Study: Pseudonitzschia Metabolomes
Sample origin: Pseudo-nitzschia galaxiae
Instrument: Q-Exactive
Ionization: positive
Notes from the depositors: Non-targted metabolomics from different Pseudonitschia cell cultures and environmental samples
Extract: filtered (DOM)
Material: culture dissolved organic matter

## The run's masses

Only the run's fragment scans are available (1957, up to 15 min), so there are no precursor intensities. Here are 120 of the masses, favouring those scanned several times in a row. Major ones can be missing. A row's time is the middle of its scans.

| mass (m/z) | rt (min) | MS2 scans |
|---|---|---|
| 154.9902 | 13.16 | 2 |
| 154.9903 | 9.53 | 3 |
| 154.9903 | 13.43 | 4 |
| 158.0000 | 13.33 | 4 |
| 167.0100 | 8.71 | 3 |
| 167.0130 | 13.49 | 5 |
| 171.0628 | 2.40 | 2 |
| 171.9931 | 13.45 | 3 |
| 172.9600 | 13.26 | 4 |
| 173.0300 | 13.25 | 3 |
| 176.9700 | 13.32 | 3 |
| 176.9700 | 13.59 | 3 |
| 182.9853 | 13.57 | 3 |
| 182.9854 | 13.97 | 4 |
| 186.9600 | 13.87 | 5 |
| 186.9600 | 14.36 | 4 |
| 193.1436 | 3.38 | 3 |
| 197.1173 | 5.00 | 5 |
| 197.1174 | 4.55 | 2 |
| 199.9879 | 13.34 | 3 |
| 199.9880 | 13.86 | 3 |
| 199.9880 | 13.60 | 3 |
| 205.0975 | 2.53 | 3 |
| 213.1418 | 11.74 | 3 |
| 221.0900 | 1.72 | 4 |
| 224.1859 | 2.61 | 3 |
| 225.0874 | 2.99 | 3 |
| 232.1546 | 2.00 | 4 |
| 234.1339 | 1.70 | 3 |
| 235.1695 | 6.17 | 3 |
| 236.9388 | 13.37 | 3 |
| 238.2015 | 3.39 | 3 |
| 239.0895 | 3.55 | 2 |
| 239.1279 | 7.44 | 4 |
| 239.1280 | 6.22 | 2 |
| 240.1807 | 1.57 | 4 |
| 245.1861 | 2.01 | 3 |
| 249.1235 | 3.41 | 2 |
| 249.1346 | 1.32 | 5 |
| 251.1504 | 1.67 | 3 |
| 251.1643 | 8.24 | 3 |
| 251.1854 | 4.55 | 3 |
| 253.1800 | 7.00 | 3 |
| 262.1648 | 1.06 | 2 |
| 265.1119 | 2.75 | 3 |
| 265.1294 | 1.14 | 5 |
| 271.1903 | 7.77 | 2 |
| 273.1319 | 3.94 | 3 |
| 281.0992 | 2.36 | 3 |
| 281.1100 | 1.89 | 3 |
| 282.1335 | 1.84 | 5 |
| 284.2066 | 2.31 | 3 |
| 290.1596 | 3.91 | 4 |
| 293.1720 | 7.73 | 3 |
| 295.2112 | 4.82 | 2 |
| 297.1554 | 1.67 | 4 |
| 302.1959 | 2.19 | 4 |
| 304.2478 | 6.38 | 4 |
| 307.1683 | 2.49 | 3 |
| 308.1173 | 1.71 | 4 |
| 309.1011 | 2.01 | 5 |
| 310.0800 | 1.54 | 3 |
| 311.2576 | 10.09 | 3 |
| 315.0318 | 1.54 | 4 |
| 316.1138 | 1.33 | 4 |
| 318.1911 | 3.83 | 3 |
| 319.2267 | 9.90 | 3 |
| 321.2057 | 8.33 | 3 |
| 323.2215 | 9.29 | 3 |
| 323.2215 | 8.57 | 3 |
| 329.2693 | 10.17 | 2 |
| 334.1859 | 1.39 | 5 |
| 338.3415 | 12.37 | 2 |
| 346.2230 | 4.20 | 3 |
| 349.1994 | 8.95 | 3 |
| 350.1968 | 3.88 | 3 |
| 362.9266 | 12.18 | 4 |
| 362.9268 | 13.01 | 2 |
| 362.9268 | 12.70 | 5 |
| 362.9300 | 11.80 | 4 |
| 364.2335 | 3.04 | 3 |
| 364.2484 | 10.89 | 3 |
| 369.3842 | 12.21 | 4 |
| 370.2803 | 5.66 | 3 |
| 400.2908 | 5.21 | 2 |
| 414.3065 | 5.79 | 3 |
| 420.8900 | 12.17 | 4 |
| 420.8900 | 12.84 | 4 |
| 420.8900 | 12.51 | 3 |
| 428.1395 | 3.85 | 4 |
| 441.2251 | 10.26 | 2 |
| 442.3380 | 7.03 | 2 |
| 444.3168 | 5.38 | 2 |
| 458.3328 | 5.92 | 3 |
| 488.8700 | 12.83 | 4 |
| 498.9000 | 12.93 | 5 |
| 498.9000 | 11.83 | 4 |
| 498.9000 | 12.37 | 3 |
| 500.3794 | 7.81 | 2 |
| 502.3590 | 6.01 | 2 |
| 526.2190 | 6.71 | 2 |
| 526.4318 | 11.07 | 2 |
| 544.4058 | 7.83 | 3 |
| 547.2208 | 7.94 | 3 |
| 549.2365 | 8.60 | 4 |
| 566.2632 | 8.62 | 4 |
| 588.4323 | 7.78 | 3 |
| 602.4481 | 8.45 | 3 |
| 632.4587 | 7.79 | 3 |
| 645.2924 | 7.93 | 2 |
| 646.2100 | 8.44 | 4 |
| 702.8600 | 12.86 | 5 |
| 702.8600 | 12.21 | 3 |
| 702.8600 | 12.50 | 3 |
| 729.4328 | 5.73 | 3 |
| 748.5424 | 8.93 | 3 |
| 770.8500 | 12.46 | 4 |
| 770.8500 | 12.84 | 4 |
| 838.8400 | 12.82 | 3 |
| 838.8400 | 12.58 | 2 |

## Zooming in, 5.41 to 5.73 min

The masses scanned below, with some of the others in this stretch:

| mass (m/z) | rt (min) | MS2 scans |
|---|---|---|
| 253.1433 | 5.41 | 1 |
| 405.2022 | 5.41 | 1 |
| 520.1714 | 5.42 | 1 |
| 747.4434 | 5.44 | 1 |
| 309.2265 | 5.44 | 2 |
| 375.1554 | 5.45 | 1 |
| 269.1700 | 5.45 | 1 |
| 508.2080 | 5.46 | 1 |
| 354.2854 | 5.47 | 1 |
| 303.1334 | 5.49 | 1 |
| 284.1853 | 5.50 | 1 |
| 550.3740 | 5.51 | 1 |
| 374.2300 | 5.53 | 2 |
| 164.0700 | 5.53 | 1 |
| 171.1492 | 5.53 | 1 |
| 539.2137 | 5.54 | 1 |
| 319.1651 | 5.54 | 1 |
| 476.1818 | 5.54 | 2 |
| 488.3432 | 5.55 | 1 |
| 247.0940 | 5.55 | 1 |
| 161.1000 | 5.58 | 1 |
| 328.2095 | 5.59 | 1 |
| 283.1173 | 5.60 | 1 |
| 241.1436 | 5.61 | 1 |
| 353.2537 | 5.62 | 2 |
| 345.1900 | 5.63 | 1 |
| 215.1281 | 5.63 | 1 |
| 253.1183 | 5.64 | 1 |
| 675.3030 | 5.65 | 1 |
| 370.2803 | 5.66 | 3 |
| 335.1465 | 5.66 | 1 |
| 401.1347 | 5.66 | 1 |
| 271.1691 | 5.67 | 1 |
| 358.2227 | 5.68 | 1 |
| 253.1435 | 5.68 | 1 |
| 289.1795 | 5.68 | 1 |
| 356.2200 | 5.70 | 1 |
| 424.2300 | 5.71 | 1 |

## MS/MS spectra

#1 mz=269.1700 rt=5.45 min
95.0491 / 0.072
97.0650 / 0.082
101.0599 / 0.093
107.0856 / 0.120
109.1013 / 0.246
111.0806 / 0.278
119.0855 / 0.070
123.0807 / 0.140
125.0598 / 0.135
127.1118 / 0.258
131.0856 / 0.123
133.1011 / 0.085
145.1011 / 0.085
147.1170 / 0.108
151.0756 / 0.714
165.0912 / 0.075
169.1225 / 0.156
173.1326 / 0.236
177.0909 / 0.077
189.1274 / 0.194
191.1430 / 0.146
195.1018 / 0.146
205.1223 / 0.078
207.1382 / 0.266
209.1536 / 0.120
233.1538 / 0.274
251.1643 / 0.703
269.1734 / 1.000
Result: By mass alone: 147.1170 C11H15+, 133.1011 C10H13+, 127.1118 C8H15O+, 123.0807 C8H11O+, 119.0855 C9H11+, 111.0806 C7H11O+, 109.1013 C8H13+, 107.0856 C8H11+, 97.0650 C6H9O+, 95.0491 C6H7O+.

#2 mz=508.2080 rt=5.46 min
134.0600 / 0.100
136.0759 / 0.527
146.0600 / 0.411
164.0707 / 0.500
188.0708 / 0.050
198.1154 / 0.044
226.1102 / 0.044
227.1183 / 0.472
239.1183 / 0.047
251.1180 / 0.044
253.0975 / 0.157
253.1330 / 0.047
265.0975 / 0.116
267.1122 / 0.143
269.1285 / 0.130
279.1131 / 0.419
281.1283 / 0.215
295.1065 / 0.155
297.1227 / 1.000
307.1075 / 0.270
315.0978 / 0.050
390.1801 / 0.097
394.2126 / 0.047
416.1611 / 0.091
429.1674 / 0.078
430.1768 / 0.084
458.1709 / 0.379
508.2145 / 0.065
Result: Ion C27H30N3O7+, likely [M+H]+ of C27H29N3O7; structure open. Estimated probability 0.83.
Annotated peaks: 134.0600 C8H8NO+; 136.0759 C8H10NO+; 146.0600 C9H8NO+; 164.0707 C9H10NO2+; 188.0708 C11H10NO2+; 227.1183 C14H15N2O+; 239.1183 C15H15N2O+; 251.1180 C16H15N2O+; 253.0975 C15H13N2O2+; 253.1330 C16H17N2O+; 265.0975 C16H13N2O2+; 267.1122 C16H15N2O2+; 269.1285 C16H17N2O2+; 279.1131 C17H15N2O2+; 281.1283 C17H17N2O2+; 295.1065 C14H17NO6+•; 297.1227 C17H17N2O3+; 307.1075 C18H15N2O3+; 315.0978 C16H15N2O5+; 390.1801 C23H24N3O3+; 394.2126 C23H28N3O3+; 416.1611 C24H22N3O4+ (C3H8O3 lost); 429.1674 C22H25N2O7+ (C5H5N lost); 430.1768 C25H24N3O4+ (C2H6O3 lost); 458.1709 C26H24N3O5+

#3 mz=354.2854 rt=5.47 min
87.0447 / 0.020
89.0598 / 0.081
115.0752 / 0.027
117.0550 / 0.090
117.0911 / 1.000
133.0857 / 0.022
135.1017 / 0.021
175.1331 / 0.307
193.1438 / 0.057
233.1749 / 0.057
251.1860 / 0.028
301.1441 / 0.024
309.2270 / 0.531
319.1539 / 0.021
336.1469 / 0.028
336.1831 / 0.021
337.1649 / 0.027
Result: Ion C17H40NO6+, likely [M+NH4]+ of C17H36O6; structure open. Estimated probability 0.95. Likely class: Organooxygen compounds.
Annotated peaks: 89.0598 C4H9O2+; 117.0550 C5H9O3+; 117.0911 C6H13O2+; 175.1331 C9H19O3+; 193.1438 C9H21O4+; 309.2270 C15H33O6+ (C2H7N lost)
Structure candidates for C17H36O6 [M+NH4]+, most likely first: CCOCC(C)OCC(C)OCC(C)OCC(C)OCC(C)O: 0.43; CCOC(C)COC(C)COC(C)COC(C)COC(C)CO: 0.11; CCOCCCOCCCOCCCOCCCOCCCO (in silico): 0.03; other: 0.43

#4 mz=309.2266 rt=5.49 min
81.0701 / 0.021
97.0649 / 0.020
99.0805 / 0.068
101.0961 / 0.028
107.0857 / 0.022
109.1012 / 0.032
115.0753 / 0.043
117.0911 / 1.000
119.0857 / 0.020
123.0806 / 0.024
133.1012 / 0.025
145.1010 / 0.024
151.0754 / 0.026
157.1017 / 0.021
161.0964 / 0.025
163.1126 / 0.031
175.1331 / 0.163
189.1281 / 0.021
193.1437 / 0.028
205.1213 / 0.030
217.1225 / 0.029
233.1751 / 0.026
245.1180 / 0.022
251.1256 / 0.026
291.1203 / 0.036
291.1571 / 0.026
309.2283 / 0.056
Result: Ion C15H33O6+, likely [M+H]+ of C15H32O6; structure open. Estimated probability 0.95. Likely class: Organooxygen compounds.
Annotated peaks: 99.0805 C6H11O+; 115.0753 C6H11O2+; 117.0911 C6H13O2+; 175.1331 C9H19O3+; 309.2283 precursor
Structure candidates for C15H32O6 [M+H]+, most likely first: PPG (5), CC(O)COC(C)COC(C)COC(C)COC(C)CO: 0.19; OCCCOCCCOCCCOCCCOCCCO: 0.10; CC(O)COCC(C)OC(C)COCC(C)OC(C)CO: 0.08; CC(O)COC(C)COCC(C)OCC(C)OCC(C)O: 0.05; CC(O)COCC(C)OCC(C)OCC(C)OCC(C)O (in silico): 0.03; other: 0.55

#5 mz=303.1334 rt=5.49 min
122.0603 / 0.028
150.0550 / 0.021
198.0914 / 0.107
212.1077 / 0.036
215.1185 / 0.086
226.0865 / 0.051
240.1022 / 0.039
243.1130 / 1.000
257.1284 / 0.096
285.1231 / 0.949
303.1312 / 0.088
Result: Ion C16H19N2O4+, likely [M+H]+ of C16H18N2O4; structure open. Estimated probability 0.94.
Annotated peaks: 198.0914 C13H12NO+; 215.1185 C13H15N2O+ (C3H4O3 lost); 226.0865 C14H12NO2+ (C2H7NO2 lost); 243.1130 C14H15N2O2+ (C2H4O2 lost); 257.1284 C15H17N2O2+ (CH2O2 lost); 285.1231 C16H17N2O3+ (H2O lost); 303.1312 precursor
Structure candidates for C16H18N2O4 [M+H]+, most likely first: C=CC1=C(C)C(=CC2=C(C)C(CCC(=O)O)C(=O)N2)NC1=O: 0.38; C=CC1=C(C)C(=O)NC1=CC1=C(C)C(CCC(=O)O)C(=O)N1: 0.35; other: 0.27

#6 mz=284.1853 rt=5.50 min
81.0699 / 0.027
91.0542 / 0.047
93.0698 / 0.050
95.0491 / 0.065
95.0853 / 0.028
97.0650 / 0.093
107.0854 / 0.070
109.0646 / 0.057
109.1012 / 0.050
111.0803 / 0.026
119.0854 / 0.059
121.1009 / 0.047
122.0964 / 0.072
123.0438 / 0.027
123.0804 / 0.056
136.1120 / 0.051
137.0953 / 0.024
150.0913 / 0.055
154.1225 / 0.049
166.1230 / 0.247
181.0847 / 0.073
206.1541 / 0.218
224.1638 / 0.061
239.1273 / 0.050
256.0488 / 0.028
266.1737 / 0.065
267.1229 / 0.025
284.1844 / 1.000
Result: Best ion formula, uncertain: C15H26NO4+. This ion alone may not settle the call. Estimated probability 0.61.
Annotated peaks: 81.0699 C6H9+; 91.0542 C7H7+; 93.0698 C7H9+; 95.0491 C6H7O+; 95.0853 C7H11+; 97.0650 C6H9O+; 107.0854 C8H11+; 109.0646 C7H9O+; 109.1012 C8H13+; 111.0803 C7H11O+; 119.0854 C9H11+; 121.1009 C9H13+; 123.0438 C7H7O2+; 123.0804 C8H11O+; 137.0953 C9H13O+; 150.0913 C9H12NO+; 154.1225 C9H16NO+; 166.1230 C10H16NO+; 206.1541 C13H20NO+ (C2H6O3 lost); 224.1638 C13H22NO2+ (C2H4O2 lost); 239.1273 C13H19O4+ (C2H7N lost); 284.1844 precursor

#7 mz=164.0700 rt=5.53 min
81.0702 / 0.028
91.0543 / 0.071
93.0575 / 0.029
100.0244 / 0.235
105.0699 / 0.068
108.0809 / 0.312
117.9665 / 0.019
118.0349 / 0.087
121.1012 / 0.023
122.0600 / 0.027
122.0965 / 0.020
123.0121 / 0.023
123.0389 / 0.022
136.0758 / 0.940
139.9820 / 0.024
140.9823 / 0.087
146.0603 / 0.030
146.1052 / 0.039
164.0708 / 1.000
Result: Composition C9H10NO2+; not identified further. Estimated probability 1.00.
Annotated peaks: 91.0543 C7H7+ (C2H3NO2 lost); 105.0699 C8H9+ (CHNO2 lost); 108.0809 C7H10N+ (C2O2 lost); 136.0758 C8H10NO+ (CO lost); 164.0708 precursor

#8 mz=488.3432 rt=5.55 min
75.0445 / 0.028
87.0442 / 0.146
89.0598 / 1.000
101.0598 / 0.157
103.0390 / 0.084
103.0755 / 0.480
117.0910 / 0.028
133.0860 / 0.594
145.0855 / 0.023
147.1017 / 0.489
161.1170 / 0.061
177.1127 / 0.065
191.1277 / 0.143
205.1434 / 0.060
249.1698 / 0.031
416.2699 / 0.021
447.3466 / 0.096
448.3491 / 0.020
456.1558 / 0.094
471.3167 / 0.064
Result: Ion C22H50NO10+, likely [M+NH4]+ of C22H46O10; structure open. Estimated probability 0.96. Likely class: Organooxygen compounds.
Annotated peaks: 87.0442 C4H7O2+; 89.0598 C4H9O2+; 101.0598 C5H9O2+; 103.0390 C4H7O3+; 103.0755 C5H11O2+; 133.0860 C6H13O3+; 147.1017 C7H15O3+; 161.1170 C8H17O3+; 177.1127 C8H17O4+; 191.1277 C9H19O4+; 205.1434 C10H21O4+; 471.3167 C22H47O10+ (NH3 lost)
Structure candidates for C22H46O10 [M+NH4]+, most likely first: CCCOCCOCCOCCOCCOCCOCCOCCOCCOCCOC: 0.28; COCCOCCOCCOCCOCCOCCOCCOCCOCCOC(C)C: 0.11; other: 0.61

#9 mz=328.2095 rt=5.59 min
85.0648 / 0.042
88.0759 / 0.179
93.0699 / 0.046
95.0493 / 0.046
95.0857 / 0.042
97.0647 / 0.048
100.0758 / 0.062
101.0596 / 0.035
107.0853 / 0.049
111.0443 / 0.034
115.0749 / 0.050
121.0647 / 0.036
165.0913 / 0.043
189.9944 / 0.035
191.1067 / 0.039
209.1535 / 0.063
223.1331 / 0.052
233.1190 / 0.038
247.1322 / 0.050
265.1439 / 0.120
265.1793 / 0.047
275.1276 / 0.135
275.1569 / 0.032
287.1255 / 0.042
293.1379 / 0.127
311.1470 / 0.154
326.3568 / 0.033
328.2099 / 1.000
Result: By mass alone: 121.0647 C8H9O+, 111.0443 C6H7O2+, 107.0853 C8H11+, 101.0596 C5H9O2+, 100.0758 C5H10NO+, 97.0647 C6H9O+, 95.0857 C7H11+, 95.0493 C6H7O+, 93.0699 C7H9+, 88.0759 C4H10NO+, 85.0648 C5H9O+.

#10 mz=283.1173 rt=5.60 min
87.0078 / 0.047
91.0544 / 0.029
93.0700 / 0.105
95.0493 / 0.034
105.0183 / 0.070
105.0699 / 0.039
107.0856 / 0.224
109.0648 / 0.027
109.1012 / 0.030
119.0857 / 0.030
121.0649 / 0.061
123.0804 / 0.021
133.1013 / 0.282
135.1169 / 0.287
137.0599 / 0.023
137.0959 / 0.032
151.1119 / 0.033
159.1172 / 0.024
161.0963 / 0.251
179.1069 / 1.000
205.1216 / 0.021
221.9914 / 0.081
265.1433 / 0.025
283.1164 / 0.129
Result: Ion C14H19O6+, likely [M+H]+ of C14H18O6; structure open. Estimated probability 0.84.
Annotated peaks: 87.0078 C3H3O3+; 93.0700 C7H9+; 105.0183 C3H5O4+; 107.0856 C8H11+; 121.0649 C8H9O+; 133.1013 C10H13+; 135.1169 C10H15+; 161.0963 C11H13O+; 179.1069 C11H15O2+; 283.1164 precursor

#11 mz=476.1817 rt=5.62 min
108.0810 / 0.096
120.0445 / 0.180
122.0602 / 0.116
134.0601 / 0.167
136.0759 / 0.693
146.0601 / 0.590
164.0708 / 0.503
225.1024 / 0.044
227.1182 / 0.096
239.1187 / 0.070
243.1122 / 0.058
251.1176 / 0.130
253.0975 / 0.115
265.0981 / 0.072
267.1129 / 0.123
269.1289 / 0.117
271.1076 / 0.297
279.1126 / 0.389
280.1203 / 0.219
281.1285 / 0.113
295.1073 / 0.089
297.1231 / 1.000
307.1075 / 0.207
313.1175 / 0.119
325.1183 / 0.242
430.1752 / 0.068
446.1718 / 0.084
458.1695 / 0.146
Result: Composition C26H26N3O6+; not identified further. Estimated probability 0.97.
Annotated peaks: 108.0810 C7H10N+; 120.0445 C7H6NO+; 122.0602 C7H8NO+; 134.0601 C8H8NO+; 136.0759 C8H10NO+; 146.0601 C9H8NO+; 164.0708 C9H10NO2+; 225.1024 C14H13N2O+; 227.1182 C14H15N2O+; 239.1187 C15H15N2O+; 243.1122 C14H15N2O2+; 251.1176 C16H15N2O+; 253.0975 C15H13N2O2+; 265.0981 C16H13N2O2+; 267.1129 C16H15N2O2+; 269.1289 C16H17N2O2+; 271.1076 C15H15N2O3+; 279.1126 C17H15N2O2+; 280.1203 C17H16N2O2+•; 281.1285 C17H17N2O2+; 295.1073 C17H15N2O3+; 297.1231 C17H17N2O3+; 307.1075 C18H15N2O3+; 313.1175 C17H17N2O4+; 325.1183 C18H17N2O4+; 430.1752 C25H24N3O4+ (CH2O2 lost); 446.1718 C25H24N3O5+ (CH2O lost)

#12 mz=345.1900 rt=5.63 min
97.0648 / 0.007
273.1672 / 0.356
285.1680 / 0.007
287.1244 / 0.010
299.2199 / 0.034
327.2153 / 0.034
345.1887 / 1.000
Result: Ion C15H30NaO7+, likely [M+Na]+ of C15H30O7; structure open. Estimated probability 0.96.
Annotated peaks: 273.1672 C12H26NaO5+ (C3H4O2 lost); 345.1887 precursor
Structure candidates for C15H30O7 [M+Na]+, most likely first: CCCCOCCOCCOCCOCCOCCC(=O)O: 0.46; CC(O)COC(C)COC(C)COC(C)COCCC(=O)O: 0.04; other: 0.50

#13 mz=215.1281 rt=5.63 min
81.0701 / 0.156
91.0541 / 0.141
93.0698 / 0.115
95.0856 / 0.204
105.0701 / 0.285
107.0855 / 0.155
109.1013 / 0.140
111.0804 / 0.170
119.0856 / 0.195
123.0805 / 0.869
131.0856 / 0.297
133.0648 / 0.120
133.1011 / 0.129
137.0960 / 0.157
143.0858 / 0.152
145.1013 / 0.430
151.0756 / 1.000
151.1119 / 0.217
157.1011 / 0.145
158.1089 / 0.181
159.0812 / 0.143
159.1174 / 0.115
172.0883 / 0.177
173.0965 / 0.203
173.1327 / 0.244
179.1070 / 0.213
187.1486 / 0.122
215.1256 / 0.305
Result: Composition C11H19O4+; not identified further. Estimated probability 1.00.
Annotated peaks: 81.0701 C6H9+; 91.0541 C7H7+; 93.0698 C7H9+; 95.0856 C7H11+; 105.0701 C8H9+; 107.0855 C8H11+; 109.1013 C8H13+; 111.0804 C7H11O+; 119.0856 C9H11+; 123.0805 C8H11O+ (C3H8O3 lost); 131.0856 C10H11+; 133.0648 C9H9O+; 133.1011 C10H13+; 137.0960 C9H13O+ (C2H6O3 lost); 143.0858 C11H11+; 151.0756 C9H11O2+; 151.1119 C10H15O+ (CH2O2 + H2O lost); 179.1070 C11H15O2+ (2 H2O lost); 215.1256 precursor

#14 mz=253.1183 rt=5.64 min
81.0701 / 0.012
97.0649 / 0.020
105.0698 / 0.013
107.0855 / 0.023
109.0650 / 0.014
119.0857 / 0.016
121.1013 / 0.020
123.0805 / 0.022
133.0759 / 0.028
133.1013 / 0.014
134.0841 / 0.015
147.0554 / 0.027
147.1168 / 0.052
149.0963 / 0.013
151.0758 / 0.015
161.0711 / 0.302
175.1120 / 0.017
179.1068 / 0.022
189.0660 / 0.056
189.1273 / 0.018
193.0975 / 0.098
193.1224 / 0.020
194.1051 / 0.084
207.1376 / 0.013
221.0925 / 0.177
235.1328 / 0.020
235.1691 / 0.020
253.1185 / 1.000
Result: Ion C12H17N2O4+, likely [M+H]+ of C12H16N2O4; structure open. Estimated probability 0.97.
Annotated peaks: 81.0701 C6H9+; 97.0649 C6H9O+; 105.0698 C8H9+; 107.0855 C8H11+; 109.0650 C7H9O+; 119.0857 C9H11+; 121.1013 C9H13+; 123.0805 C8H11O+; 133.0759 C8H9N2+; 133.1013 C10H13+; 147.0554 C8H7N2O+; 147.1168 C11H15+; 149.0963 C10H13O+; 151.0758 C9H11O2+; 161.0711 C9H9N2O+ (C3H8O3 lost); 179.1068 C11H15O2+ (CH2N2O2 lost); 189.0660 C10H9N2O2+; 193.0975 C10H13N2O2+ (C2H4O2 lost); 194.1051 C10H14N2O2+•; 221.0925 C11H13N2O3+ (CH4O lost); 253.1185 precursor
Structure candidates for C12H16N2O4 [M+H]+, most likely first: methyl 3-[5-(3-methoxy-3-oxopropyl)pyrazin-2-yl]propanoate, COC(=O)CCc1cnc(CCC(=O)OC)cn1: 0.11; other: 0.89

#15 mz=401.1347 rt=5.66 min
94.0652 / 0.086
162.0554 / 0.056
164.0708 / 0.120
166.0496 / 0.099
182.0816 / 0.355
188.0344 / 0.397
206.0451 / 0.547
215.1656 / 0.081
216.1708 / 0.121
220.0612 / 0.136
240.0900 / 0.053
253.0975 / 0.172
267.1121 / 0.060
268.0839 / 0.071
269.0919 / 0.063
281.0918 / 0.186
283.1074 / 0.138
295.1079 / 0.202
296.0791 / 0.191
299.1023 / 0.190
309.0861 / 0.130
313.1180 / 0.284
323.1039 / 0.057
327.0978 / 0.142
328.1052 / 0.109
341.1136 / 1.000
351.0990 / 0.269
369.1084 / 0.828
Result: Ion C20H21N2O7+, likely [M+H]+ of C20H20N2O7; structure open. Estimated probability 0.93.
Annotated peaks: 94.0652 C6H8N+; 162.0554 C9H8NO2+; 164.0708 C9H10NO2+; 166.0496 C8H8NO3+; 182.0816 C9H12NO3+; 188.0344 C10H6NO3+; 206.0451 C10H8NO4+; 220.0612 C11H10NO4+; 253.0975 C15H13N2O2+; 267.1121 C16H15N2O2+; 269.0919 C15H13N2O3+; 281.0918 C16H13N2O3+; 283.1074 C16H15N2O3+; 295.1079 C17H15N2O3+; 296.0791 C16H12N2O4+•; 299.1023 C16H15N2O4+; 309.0861 C17H13N2O4+ (C3H8O3 lost); 313.1180 C17H17N2O4+ (C3H4O3 lost); 323.1039 C18H15N2O4+ (C2H6O3 lost); 327.0978 C17H15N2O5+ (C3H6O2 lost); 328.1052 C17H16N2O5+•; 341.1136 C18H17N2O5+ (C2H4O2 lost); 351.0990 C19H15N2O5+; 369.1084 C19H17N2O6+ (CH4O lost)

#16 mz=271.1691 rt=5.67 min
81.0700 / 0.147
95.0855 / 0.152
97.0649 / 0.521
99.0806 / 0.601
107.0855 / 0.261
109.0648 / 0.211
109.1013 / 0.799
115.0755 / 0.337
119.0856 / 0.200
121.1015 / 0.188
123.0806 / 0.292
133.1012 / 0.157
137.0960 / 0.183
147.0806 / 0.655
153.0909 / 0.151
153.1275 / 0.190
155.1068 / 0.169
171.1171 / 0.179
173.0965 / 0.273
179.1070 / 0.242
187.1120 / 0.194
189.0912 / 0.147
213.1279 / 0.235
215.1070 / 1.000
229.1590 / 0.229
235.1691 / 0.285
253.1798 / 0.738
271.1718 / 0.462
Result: Best ion formula, uncertain: C18H23O2+. Estimated probability 0.83.
Annotated peaks: 81.0700 C6H9+; 95.0855 C7H11+; 97.0649 C6H9O+; 99.0806 C6H11O+; 107.0855 C8H11+; 109.0648 C7H9O+; 109.1013 C8H13+; 115.0755 C6H11O2+; 119.0856 C9H11+; 121.1015 C9H13+; 123.0806 C8H11O+; 133.1012 C10H13+; 137.0960 C9H13O+; 147.0806 C10H11O+; 153.0909 C9H13O2+; 153.1275 C10H17O+; 155.1068 C9H15O2+; 171.1171 C13H15+; 173.0965 C12H13O+ (C6H10O lost); 179.1070 C11H15O2+ (C7H8 lost); 187.1120 C13H15O+ (C5H8O lost); 189.0912 C12H13O2+ (C6H10 lost); 213.1279 C15H17O+ (C3H6O lost); 215.1070 C14H15O2+ (C4H8 lost); 229.1590 C16H21O+ (C2H2O lost); 271.1718 precursor

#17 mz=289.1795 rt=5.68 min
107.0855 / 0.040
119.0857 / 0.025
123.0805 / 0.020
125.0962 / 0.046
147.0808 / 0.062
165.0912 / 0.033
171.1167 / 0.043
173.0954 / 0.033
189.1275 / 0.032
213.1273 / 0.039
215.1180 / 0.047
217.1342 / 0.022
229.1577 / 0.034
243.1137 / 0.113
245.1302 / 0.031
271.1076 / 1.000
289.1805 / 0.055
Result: Composition C18H25O3+; not identified further. This scan alone may not settle the call. Some main peaks are unassigned, so the spectrum may be mixed.

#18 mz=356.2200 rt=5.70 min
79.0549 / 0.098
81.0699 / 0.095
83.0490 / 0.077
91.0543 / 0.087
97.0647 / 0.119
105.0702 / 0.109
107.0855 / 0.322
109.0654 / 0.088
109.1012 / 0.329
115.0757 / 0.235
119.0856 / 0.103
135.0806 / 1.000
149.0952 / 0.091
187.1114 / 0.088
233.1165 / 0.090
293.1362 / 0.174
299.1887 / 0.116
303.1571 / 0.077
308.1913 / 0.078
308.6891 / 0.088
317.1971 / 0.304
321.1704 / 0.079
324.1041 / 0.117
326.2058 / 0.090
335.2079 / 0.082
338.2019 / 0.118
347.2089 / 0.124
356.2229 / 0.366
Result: By mass alone: 135.0806 C9H11O+, 119.0856 C9H11+, 115.0757 C6H11O2+, 109.1012 C8H13+, 109.0654 C7H9O+, 107.0855 C8H11+, 105.0702 C8H9+, 97.0647 C6H9O+, 91.0543 C7H7+, 83.0490 C5H7O+, 81.0699 C6H9+, 79.0549 C6H7+.

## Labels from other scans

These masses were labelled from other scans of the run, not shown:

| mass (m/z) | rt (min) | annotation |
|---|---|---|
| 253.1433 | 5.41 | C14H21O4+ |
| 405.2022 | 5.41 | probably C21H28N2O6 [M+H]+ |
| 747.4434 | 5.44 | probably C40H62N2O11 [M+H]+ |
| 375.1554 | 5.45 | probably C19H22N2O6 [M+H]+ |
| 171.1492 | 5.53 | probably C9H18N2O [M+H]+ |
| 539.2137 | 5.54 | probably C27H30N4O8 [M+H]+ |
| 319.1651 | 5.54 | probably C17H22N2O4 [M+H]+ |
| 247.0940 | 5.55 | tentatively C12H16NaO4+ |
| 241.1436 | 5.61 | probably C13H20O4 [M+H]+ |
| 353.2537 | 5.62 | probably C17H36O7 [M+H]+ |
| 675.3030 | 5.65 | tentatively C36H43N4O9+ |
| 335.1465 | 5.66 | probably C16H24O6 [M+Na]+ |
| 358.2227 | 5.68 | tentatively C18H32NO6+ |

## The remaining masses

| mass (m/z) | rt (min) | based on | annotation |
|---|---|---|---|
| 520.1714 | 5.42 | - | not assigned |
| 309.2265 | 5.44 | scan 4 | probably C15H32O6 [M+H]+ |
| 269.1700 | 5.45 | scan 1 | not assigned |
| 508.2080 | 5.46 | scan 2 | probably C27H29N3O7 [M+H]+ |
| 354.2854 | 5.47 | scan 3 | probably C17H36O6 [M+NH4]+ |
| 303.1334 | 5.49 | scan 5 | probably C16H18N2O4 [M+H]+ |
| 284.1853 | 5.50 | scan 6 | tentatively C15H26NO4+ |
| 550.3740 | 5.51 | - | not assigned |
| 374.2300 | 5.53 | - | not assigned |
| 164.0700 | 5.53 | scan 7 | C9H10NO2+ |
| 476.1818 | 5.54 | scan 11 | C26H26N3O6+ |
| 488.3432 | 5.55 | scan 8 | probably C22H46O10 [M+NH4]+ |
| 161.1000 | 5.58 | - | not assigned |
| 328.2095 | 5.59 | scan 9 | not assigned |
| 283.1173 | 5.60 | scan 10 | probably C14H18O6 [M+H]+ |
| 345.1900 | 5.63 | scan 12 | probably C15H30O7 [M+Na]+ |
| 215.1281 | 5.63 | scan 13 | C11H19O4+ |
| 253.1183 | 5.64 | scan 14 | probably C12H16N2O4 [M+H]+ |
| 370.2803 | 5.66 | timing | probably [M+NH4]+ of the molecule that gives 353.2537 (C17H36O7) |
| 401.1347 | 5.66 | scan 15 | probably C20H20N2O7 [M+H]+ |
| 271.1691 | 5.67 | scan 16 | tentatively C18H23O2+ |
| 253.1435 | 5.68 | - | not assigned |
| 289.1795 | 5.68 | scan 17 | probably C18H25O3+ (the spectrum may be mixed) |
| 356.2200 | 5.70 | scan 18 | not assigned |
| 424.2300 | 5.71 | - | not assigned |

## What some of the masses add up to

- At 5.62 min, 2 masses probably come from one molecule, C17H36O7: 353.2537 [M+H]+ and 370.2803 [M+NH4]+.